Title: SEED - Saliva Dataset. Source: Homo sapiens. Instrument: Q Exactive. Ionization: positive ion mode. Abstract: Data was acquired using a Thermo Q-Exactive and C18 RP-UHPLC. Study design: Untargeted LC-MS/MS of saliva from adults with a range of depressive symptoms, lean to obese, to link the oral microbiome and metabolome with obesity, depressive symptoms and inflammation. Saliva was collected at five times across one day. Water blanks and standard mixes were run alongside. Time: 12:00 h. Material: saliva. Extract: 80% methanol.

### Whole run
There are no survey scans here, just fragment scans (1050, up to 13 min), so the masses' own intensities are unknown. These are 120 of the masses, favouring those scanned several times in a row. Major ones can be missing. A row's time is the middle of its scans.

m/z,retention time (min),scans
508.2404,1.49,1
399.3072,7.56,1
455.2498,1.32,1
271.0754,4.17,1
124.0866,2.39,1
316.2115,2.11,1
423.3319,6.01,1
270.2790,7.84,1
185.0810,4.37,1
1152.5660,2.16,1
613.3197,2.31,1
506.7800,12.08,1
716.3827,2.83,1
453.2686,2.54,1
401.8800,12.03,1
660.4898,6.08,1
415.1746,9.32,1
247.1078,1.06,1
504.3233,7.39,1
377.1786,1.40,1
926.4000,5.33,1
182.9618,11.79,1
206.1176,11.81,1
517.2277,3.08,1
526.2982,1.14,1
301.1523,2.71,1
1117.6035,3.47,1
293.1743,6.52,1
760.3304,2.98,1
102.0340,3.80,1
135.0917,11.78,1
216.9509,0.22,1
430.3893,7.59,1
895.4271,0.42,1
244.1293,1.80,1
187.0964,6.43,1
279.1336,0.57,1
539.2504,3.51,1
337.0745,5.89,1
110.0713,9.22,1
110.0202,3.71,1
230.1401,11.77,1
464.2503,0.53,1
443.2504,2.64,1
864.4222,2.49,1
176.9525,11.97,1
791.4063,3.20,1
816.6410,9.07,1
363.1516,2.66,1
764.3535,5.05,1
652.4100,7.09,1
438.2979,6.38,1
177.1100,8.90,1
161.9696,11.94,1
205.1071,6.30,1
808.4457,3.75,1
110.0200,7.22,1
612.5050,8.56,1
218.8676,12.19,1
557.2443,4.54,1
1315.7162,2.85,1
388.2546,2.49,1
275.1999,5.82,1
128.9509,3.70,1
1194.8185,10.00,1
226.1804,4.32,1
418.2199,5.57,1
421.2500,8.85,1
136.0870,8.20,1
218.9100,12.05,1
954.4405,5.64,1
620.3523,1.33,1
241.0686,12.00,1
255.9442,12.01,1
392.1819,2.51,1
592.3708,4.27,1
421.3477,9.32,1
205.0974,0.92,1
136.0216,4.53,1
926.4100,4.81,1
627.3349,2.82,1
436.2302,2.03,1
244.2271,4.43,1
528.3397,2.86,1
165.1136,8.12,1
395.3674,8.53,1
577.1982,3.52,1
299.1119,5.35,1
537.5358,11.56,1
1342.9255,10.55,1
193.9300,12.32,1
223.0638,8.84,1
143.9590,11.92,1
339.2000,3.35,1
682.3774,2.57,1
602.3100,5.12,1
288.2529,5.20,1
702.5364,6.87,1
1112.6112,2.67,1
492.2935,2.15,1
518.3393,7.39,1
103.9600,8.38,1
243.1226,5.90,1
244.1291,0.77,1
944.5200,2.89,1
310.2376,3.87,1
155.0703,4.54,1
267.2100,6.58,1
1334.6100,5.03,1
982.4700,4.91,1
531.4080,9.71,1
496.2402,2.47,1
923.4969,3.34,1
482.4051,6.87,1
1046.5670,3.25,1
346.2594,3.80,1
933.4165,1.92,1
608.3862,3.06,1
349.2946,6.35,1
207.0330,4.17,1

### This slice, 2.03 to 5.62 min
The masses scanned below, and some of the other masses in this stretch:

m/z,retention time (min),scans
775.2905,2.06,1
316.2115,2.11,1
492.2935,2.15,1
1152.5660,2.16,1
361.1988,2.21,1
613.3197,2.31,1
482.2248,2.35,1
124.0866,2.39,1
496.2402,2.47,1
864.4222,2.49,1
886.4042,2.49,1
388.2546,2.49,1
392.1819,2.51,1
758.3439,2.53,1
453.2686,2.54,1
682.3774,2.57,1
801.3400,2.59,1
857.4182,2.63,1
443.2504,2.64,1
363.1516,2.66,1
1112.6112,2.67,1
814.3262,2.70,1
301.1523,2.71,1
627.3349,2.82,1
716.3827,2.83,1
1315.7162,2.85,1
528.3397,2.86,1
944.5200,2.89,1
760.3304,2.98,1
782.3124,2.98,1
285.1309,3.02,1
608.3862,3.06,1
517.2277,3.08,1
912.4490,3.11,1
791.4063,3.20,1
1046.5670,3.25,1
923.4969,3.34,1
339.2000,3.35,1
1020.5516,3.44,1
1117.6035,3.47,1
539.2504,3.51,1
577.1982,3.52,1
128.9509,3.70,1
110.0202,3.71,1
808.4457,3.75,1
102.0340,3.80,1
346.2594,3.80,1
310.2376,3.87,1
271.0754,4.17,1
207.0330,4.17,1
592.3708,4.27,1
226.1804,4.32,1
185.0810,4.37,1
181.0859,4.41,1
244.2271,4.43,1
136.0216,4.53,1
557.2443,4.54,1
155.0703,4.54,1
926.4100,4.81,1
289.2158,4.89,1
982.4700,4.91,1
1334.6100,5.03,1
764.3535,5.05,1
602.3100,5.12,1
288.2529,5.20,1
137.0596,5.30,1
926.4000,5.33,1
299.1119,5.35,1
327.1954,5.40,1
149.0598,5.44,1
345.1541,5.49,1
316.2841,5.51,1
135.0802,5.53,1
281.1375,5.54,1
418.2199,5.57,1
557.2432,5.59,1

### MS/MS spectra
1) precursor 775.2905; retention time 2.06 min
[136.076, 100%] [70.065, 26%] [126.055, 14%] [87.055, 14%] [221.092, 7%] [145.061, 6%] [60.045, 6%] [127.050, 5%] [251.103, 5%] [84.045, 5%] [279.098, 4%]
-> Ion formula probably C33H43N8O14+.
Assigned peaks: m/z 60.045 C2H6NO+; m/z 70.065 C4H8N+; m/z 84.045 C4H6NO+; m/z 87.055 C3H7N2O+; m/z 126.055 C6H8NO2+; m/z 127.050 C5H7N2O2+; m/z 136.076 C8H10NO+; m/z 145.061 C5H9N2O3+; m/z 221.092 C11H13N2O3+; m/z 251.103 C12H15N2O4+

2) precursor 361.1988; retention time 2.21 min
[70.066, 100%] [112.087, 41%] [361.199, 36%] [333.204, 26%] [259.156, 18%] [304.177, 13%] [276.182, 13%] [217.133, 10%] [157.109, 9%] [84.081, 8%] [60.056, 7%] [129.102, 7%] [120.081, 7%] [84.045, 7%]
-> Losses from the precursor: CO to 333.204. Small ions: 157.109 C6H13N4O+, 129.102 C6H13N2O+, 120.081 C8H10N+, 112.087 C5H10N3+, 84.081 C5H10N+, 84.045 C4H6NO+, 70.066 C4H8N+. Tentative formulas, best first: C17H25N6O3+, score 0.40.

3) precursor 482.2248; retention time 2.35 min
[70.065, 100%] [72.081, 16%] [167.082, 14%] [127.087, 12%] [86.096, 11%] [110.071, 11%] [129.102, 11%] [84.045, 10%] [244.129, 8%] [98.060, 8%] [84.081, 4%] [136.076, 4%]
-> Small ions: 167.082 C8H11N2O2+, 129.102 C6H13N2O+, 127.087 C6H11N2O+, 110.071 C5H8N3+, 98.060 C5H8NO+, 86.096 C5H12N+, 84.045 C4H6NO+, 72.081 C4H10N+, 70.065 C4H8N+. Tentative formulas, best first: C21H32N5O8+, score 0.11.

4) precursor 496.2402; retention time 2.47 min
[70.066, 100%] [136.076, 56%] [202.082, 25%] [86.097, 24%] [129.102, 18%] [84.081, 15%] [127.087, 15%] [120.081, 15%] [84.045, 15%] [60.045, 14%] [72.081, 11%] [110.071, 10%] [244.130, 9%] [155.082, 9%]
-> Ion C22H34N5O8+, likely [M+H]+ of C22H33N5O8; structure open. Likely class: Polypeptides. This scan alone may not settle the call.
Ranked candidates for C22H33N5O8 [M+H]+: 0.08 CC(C)CC(NC(=O)C(Cc1ccc(O)cc1)NC(=O)C(CC(N)=O)NC(=O)C(N)CO)C(=O)O (in silico); 0.06 CCC(C)C(NC(=O)C(Cc1ccc(O)cc1)NC(=O)C(CC(N)=O)NC(=O)C(N)CO)C(=O)O (in silico); 0.86 none of these
Assigned peaks: m/z 60.045 C2H6NO+; m/z 70.066 C4H8N+; m/z 72.081 C4H10N+; m/z 84.045 C4H6NO+; m/z 84.081 C5H10N+; m/z 86.097 C5H12N+; m/z 110.071 C5H8N3+; m/z 120.081 C8H10N+; m/z 127.087 C6H11N2O+; m/z 129.102 C6H13N2O+; m/z 136.076 C8H10NO+; m/z 155.082 C7H11N2O2+; m/z 202.082 C7H12N3O4+; m/z 244.130 C10H18N3O4+

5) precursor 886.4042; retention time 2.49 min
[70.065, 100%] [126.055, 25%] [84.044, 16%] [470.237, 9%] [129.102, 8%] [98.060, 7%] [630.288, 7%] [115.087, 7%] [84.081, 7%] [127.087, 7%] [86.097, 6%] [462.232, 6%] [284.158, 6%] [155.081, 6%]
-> Small ions: 129.102 C6H13N2O+, 127.087 C6H11N2O+, 126.055 C6H8NO2+, 115.087 C5H11N2O+, 98.060 C5H8NO+, 86.097 C5H12N+, 84.081 C5H10N+, 84.044 C4H6NO+, 70.065 C4H8N+.

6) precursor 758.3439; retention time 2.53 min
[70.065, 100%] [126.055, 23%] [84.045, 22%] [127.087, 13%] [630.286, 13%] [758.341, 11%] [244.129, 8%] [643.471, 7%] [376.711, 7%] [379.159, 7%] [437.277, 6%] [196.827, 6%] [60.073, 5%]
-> Ion C32H49N9NaO11+, likely [M+Na]+ of C32H49N9O11; structure open. Likely class: Polypeptides. Another ion of the same compound would help confirm this.
Assigned peaks: m/z 70.065 C4H8N+; m/z 84.045 C4H6NO+; m/z 126.055 C6H8NO2+; m/z 127.087 C6H11N2O+; m/z 244.129 C10H18N3O4+; m/z 758.341 C32H49N9NaO11+ (precursor)

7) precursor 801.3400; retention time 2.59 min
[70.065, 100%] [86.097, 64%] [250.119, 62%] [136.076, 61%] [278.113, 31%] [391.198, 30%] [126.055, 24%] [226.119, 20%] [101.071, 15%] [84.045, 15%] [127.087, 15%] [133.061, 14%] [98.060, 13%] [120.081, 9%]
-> Ion C36H49N8O13+, likely [M+H]+ of C36H48N8O13; structure open. Likely class: Polypeptides. This scan alone may not settle the call.
Assigned peaks: m/z 70.065 C4H8N+; m/z 84.045 C4H6NO+; m/z 86.097 C5H12N+; m/z 98.060 C5H8NO+; m/z 101.071 C4H9N2O+; m/z 120.081 C8H10N+; m/z 126.055 C6H8NO2+; m/z 127.087 C6H11N2O+; m/z 133.061 C4H9N2O3+; m/z 136.076 C8H10NO+; m/z 226.119 C10H16N3O3+; m/z 250.119 C12H16N3O3+; m/z 278.113 C13H16N3O4+

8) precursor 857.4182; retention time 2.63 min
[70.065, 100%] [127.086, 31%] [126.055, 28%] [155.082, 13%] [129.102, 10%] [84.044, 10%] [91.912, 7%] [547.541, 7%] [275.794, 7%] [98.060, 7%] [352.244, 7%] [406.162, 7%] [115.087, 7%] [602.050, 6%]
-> Small ions: 155.082 C7H11N2O2+, 129.102 C6H13N2O+, 115.087 C5H11N2O+, 84.044 C4H6NO+, 70.065 C4H8N+.

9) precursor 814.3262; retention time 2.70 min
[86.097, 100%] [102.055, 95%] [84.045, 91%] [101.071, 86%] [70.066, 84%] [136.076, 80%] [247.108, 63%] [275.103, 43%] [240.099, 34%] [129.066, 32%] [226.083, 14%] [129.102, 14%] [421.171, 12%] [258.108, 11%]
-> Ion formula probably C37H48N7O14+. Likely class: Polypeptides.
Ranked candidates for C37H47N7O14 [M+H]+: 0.09 CC(NC(=O)CNC(=O)C(Cc1ccc(O)cc1)NC(=O)C(CCC(=O)O)NC(=O)C(Cc1ccc(O)cc1)NC(=O)C(N)CC(=O)O)C(=O)N1CCCC1C(=O)O; 0.04 CC(NC(=O)C(CO)NC(=O)C(C)NC(=O)C(CCC(=O)O)NC(=O)C(Cc1ccc(O)cc1)NC(=O)C1CCC(=O)N1)C(=O)NC(Cc1ccc(O)cc1)C(=O)O (in silico); 0.87 none of these
Assigned peaks: m/z 70.066 C4H8N+; m/z 84.045 C4H6NO+; m/z 86.097 C5H12N+; m/z 101.071 C4H9N2O+; m/z 102.055 C4H8NO2+; m/z 129.066 C5H9N2O2+; m/z 129.102 C6H13N2O+; m/z 136.076 C8H10NO+; m/z 247.108 C13H15N2O3+; m/z 258.108 C10H16N3O5+

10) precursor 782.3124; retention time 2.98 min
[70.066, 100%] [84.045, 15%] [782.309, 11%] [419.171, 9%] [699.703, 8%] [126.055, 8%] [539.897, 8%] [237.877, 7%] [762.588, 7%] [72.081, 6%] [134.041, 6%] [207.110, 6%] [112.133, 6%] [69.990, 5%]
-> Small ions: 126.055 C6H8NO2+, 84.045 C4H6NO+, 72.081 C4H10N+, 70.066 C4H8N+.

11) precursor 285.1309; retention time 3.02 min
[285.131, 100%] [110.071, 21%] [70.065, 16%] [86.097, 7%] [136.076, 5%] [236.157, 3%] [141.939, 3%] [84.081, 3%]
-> Small ions: 136.076 C8H10NO+, 110.071 C5H8N3+, 86.097 C5H12N+, 84.081 C5H10N+, 70.065 C4H8N+. Tentative formulas, best first: C10H17N6O4+, score 0.37.

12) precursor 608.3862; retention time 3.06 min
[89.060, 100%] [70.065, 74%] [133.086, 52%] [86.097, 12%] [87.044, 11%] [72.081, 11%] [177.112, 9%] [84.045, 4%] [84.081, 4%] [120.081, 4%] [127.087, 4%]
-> Ion formula probably C26H58NO14+.
Assigned peaks: m/z 87.044 C4H7O2+; m/z 89.060 C4H9O2+; m/z 133.086 C6H13O3+; m/z 177.112 C8H17O4+

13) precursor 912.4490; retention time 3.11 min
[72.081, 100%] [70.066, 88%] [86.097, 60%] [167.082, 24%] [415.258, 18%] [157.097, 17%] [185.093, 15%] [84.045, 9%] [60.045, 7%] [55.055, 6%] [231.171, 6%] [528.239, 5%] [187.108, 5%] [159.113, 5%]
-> Small ions: 167.082 C8H11N2O2+, 159.113 C7H15N2O2+, 157.097 C7H13N2O2+, 86.097 C5H12N+, 84.045 C4H6NO+, 72.081 C4H10N+, 70.066 C4H8N+, 60.045 C2H6NO+, 55.055 C4H7+.

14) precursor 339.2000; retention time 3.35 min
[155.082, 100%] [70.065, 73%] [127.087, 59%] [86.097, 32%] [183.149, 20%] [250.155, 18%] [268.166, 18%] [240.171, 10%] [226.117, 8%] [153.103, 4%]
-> Small ions: 155.082 C7H11N2O2+, 127.087 C6H11N2O+, 86.097 C5H12N+, 70.065 C4H8N+.

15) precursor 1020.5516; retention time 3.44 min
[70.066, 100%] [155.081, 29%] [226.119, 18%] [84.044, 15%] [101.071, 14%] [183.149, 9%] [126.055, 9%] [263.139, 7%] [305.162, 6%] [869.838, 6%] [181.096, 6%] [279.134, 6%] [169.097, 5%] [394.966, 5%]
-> Small ions: 101.071 C4H9N2O+, 84.044 C4H6NO+, 70.066 C4H8N+.

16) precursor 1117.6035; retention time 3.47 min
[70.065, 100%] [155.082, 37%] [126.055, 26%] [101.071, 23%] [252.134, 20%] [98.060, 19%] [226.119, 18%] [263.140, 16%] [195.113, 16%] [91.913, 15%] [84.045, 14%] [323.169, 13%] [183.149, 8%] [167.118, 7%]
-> Ion formula probably C55H81N12O13+. Another ion of the same compound would help confirm this.
Assigned peaks: m/z 70.065 C4H8N+; m/z 84.045 C4H6NO+; m/z 98.060 C5H8NO+; m/z 101.071 C4H9N2O+; m/z 126.055 C6H8NO2+; m/z 155.082 C7H11N2O2+; m/z 167.118 C9H15N2O+; m/z 183.149 C10H19N2O+; m/z 195.113 C10H15N2O2+; m/z 226.119 C10H16N3O3+; m/z 252.134 C12H18N3O3+; m/z 263.140 C14H19N2O3+

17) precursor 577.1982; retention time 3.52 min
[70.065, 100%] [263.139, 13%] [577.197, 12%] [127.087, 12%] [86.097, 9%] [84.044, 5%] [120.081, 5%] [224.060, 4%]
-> Small ions: 127.087 C6H11N2O+, 120.081 C8H10N+, 86.097 C5H12N+, 84.044 C4H6NO+, 70.065 C4H8N+. Tentative formulas, best first: C22H33N4O14+, score 0.34.

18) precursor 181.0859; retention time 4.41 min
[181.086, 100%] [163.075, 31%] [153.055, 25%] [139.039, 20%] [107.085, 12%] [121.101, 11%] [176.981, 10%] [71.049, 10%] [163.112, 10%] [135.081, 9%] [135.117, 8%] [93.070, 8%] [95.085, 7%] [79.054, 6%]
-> Ion C10H13O3+, likely [M+H]+ of C10H12O3; structure open.
Ranked candidates for C10H12O3 [M+H]+: 0.07 1-(2,4-Dihydroxyphenyl)-1-butanone, CCCC(=O)c1ccc(O)cc1O; 0.05 4-hydroxy-6-[(E)-pent-1-enyl]pyran-2-one, CCCC=Cc1cc(O)cc(=O)o1; 0.88 none of these
Assigned peaks: m/z 71.049 C4H7O+; m/z 79.054 C6H7+; m/z 93.070 C7H9+ (loss of C3H4O3); m/z 95.085 C7H11+ (loss of C3H2O3); m/z 107.085 C8H11+ (loss of C2H2O3); m/z 135.081 C9H11O+ (loss of CH2O2); m/z 139.039 C7H7O3+ (loss of C3H6); m/z 153.055 C8H9O3+ (loss of C2H4); m/z 163.075 C10H11O2+ (loss of H2O); m/z 181.086 C10H13O3+ (precursor)

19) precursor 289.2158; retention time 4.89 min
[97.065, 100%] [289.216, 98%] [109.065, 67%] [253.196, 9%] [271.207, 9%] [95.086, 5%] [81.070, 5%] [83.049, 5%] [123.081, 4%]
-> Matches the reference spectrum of Testosterone. Formula C19H28O2, ion [M+H]+, structure CC12CCC(=O)C=C1CCC1C2CCC2(C)C(O)CCC12. Belongs to Steroids and steroid derivatives.
Assigned peaks: m/z 81.070 C6H9+; m/z 83.049 C5H7O+; m/z 95.086 C7H11+; m/z 97.065 C6H9O+; m/z 109.065 C7H9O+; m/z 123.081 C8H11O+; m/z 253.196 C19H25+ (loss of 2 H2O); m/z 271.207 C19H27O+ (loss of H2O); m/z 289.216 C19H29O2+ (precursor)

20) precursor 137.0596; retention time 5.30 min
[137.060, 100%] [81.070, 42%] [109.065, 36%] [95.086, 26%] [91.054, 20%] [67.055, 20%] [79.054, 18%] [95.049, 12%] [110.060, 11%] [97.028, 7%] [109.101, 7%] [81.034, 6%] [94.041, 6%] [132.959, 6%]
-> Ion C8H9O2+, likely [M+H]+ of C8H8O2; structure open.
Assigned peaks: m/z 67.055 C5H7+ (loss of C3H2O2); m/z 79.054 C6H7+ (loss of C2H2O2); m/z 81.034 C5H5O+ (loss of C3H4O); m/z 81.070 C6H9+ (loss of C2O2); m/z 91.054 C7H7+ (loss of CH2O2); m/z 94.041 C6H6O+•; m/z 95.049 C6H7O+ (loss of C2H2O); m/z 97.028 C5H5O2+ (loss of C3H4); m/z 109.065 C7H9O+ (loss of CO); m/z 137.060 C8H9O2+ (precursor)

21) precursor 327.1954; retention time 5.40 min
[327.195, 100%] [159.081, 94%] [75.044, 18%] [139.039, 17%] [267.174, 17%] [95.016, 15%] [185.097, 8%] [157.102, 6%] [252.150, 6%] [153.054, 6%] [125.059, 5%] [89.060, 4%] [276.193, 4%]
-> Ion formula probably C21H27O3+.
Assigned peaks: m/z 75.044 C3H7O2+; m/z 125.059 C7H9O2+; m/z 139.039 C7H7O3+; m/z 153.054 C8H9O3+; m/z 157.102 C12H13+; m/z 159.081 C11H11O+; m/z 185.097 C13H13O+; m/z 267.174 C19H23O+ (loss of C2H4O2); m/z 327.195 C21H27O3+ (precursor)

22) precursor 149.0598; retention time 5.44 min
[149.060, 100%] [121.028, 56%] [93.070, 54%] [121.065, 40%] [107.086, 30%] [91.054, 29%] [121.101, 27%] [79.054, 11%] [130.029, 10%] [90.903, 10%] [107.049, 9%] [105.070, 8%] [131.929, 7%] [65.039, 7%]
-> Composition C9H9O2+; not identified further.
Assigned peaks: m/z 65.039 C5H5+ (loss of C4H4O2); m/z 79.054 C6H7+ (loss of C3H2O2); m/z 91.054 C7H7+ (loss of C2H2O2); m/z 93.070 C7H9+ (loss of C2O2); m/z 105.070 C8H9+ (loss of CO2); m/z 107.049 C7H7O+ (loss of C2H2O); m/z 121.028 C7H5O2+ (loss of C2H4); m/z 121.065 C8H9O+ (loss of CO); m/z 149.060 C9H9O2+ (precursor)

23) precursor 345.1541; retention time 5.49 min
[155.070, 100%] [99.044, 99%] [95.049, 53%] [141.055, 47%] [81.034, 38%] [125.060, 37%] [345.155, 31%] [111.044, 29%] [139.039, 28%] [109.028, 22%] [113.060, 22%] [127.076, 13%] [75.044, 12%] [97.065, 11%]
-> Composition C16H25O8+; not identified further.
Assigned peaks: m/z 75.044 C3H7O2+; m/z 81.034 C5H5O+; m/z 95.049 C6H7O+; m/z 97.065 C6H9O+; m/z 99.044 C5H7O2+; m/z 109.028 C6H5O2+; m/z 111.044 C6H7O2+; m/z 113.060 C6H9O2+; m/z 125.060 C7H9O2+; m/z 127.076 C7H11O2+; m/z 139.039 C7H7O3+; m/z 141.055 C7H9O3+; m/z 155.070 C8H11O3+; m/z 345.155 C16H25O8+ (precursor)

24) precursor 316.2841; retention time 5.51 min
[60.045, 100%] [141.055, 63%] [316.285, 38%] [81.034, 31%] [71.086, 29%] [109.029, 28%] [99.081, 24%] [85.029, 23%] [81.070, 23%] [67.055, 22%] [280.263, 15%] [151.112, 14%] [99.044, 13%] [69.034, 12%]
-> Ion C18H38NO3+, likely [M+H]+ of C18H37NO3; structure open.
Assigned peaks: m/z 60.045 C2H6NO+; m/z 67.055 C5H7+; m/z 69.034 C4H5O+; m/z 71.086 C5H11+; m/z 81.034 C5H5O+; m/z 81.070 C6H9+; m/z 85.029 C4H5O2+; m/z 99.044 C5H7O2+; m/z 99.081 C6H11O+; m/z 151.112 C10H15O+; m/z 280.263 C18H34NO+ (loss of 2 H2O); m/z 316.285 C18H38NO3+ (precursor)

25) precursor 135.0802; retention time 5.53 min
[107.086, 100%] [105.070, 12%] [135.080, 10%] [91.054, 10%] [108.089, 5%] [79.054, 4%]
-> Composition C9H11O+; not identified further. Likely class: Benzene and substituted derivatives.
Assigned peaks: m/z 79.054 C6H7+ (loss of C3H4O); m/z 91.054 C7H7+ (loss of C2H4O); m/z 105.070 C8H9+ (loss of CH2O); m/z 107.086 C8H11+ (loss of CO); m/z 135.080 C9H11O+ (precursor)

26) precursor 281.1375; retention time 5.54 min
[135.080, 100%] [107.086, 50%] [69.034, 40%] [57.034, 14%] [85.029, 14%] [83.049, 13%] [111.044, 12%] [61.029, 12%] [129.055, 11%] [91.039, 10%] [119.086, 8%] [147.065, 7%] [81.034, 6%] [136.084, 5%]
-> Composition C15H21O5+; not identified further.
Ranked candidates for C15H22O6 [M+H-H2O]+: 0.27 Cc1ccc(C2OC(CO)C(O)C(C(O)CO)O2)cc1C; 0.09 Cc1ccc(C2OCC(O)C(C(O)C(O)CO)O2)cc1C; 0.07 Cc1ccc(C2OCC(O)C(C(O)C(O)CO)O2)c(C)c1; 0.57 none of these
Assigned peaks: m/z 57.034 C3H5O+; m/z 61.029 C2H5O2+; m/z 69.034 C4H5O+; m/z 81.034 C5H5O+; m/z 83.049 C5H7O+; m/z 85.029 C4H5O2+; m/z 91.039 C3H7O3+; m/z 107.086 C8H11+; m/z 111.044 C6H7O2+; m/z 119.086 C9H11+; m/z 129.055 C6H9O3+; m/z 135.080 C9H11O+; m/z 147.065 C6H11O4+

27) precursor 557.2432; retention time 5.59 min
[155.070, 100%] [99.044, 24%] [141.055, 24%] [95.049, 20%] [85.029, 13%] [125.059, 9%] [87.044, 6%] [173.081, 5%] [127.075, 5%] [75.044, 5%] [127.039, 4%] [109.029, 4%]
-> Composition C23H41O15+; not identified further.
Assigned peaks: m/z 75.044 C3H7O2+; m/z 85.029 C4H5O2+; m/z 87.044 C4H7O2+; m/z 95.049 C6H7O+; m/z 99.044 C5H7O2+; m/z 109.029 C6H5O2+; m/z 125.059 C7H9O2+; m/z 127.039 C6H7O3+; m/z 127.075 C7H11O2+; m/z 141.055 C7H9O3+; m/z 155.070 C8H11O3+; m/z 173.081 C8H13O4+

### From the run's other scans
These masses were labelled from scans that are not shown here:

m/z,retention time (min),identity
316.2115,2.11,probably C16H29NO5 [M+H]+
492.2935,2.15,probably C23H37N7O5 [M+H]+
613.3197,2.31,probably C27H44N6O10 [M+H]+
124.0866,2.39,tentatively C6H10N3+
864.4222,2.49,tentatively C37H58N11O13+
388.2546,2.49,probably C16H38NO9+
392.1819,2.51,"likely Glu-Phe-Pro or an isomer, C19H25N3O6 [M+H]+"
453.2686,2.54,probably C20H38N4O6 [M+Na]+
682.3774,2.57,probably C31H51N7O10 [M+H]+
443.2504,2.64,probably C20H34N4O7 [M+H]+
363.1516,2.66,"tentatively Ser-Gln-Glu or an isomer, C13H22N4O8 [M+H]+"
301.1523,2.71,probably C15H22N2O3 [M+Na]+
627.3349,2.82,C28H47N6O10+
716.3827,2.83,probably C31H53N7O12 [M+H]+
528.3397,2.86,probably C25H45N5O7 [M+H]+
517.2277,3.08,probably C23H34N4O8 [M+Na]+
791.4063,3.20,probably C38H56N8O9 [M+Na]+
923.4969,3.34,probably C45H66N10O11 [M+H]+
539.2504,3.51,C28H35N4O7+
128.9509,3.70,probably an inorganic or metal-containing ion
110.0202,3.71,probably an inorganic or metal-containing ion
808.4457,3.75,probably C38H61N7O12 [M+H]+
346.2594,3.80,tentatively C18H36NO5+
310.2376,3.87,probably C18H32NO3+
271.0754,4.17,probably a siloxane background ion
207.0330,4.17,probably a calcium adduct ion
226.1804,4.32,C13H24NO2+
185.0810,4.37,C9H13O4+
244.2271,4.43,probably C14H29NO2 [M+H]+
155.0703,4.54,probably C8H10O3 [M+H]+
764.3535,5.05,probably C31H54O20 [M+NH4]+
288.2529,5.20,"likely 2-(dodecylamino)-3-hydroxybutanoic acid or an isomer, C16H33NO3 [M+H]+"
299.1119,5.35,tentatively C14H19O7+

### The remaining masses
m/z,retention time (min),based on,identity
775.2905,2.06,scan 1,tentatively C33H43N8O14+
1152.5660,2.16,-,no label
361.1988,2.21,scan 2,no label
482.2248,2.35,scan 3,no label
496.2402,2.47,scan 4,probably C22H33N5O8 [M+H]+
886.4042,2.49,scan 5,no label
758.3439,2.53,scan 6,probably C32H49N9O11 [M+Na]+
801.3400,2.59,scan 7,probably C36H48N8O13 [M+H]+
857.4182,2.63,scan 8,no label
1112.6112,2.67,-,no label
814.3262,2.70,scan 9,tentatively C37H48N7O14+
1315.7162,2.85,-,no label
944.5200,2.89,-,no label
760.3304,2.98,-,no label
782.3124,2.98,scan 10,no label
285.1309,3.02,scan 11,no label
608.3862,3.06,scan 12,tentatively C26H58NO14+
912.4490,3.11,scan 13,no label
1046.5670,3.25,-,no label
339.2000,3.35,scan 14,no label
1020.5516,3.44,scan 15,no label
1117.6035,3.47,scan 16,tentatively C55H81N12O13+
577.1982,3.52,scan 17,no label
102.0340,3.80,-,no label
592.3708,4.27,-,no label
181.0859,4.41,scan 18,probably C10H12O3 [M+H]+
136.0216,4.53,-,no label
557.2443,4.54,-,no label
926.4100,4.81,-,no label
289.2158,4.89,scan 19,"putatively Testosterone, C19H28O2 [M+H]+"
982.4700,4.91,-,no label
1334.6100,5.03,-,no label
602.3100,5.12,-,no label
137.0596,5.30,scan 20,probably C8H8O2 [M+H]+
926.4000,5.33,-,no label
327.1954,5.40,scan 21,tentatively C21H27O3+
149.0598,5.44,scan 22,C9H9O2+
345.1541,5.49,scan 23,C16H25O8+
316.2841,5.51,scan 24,probably C18H37NO3 [M+H]+
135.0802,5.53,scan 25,C9H11O+
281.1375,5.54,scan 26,C15H21O5+
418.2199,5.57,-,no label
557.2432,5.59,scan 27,C23H41O15+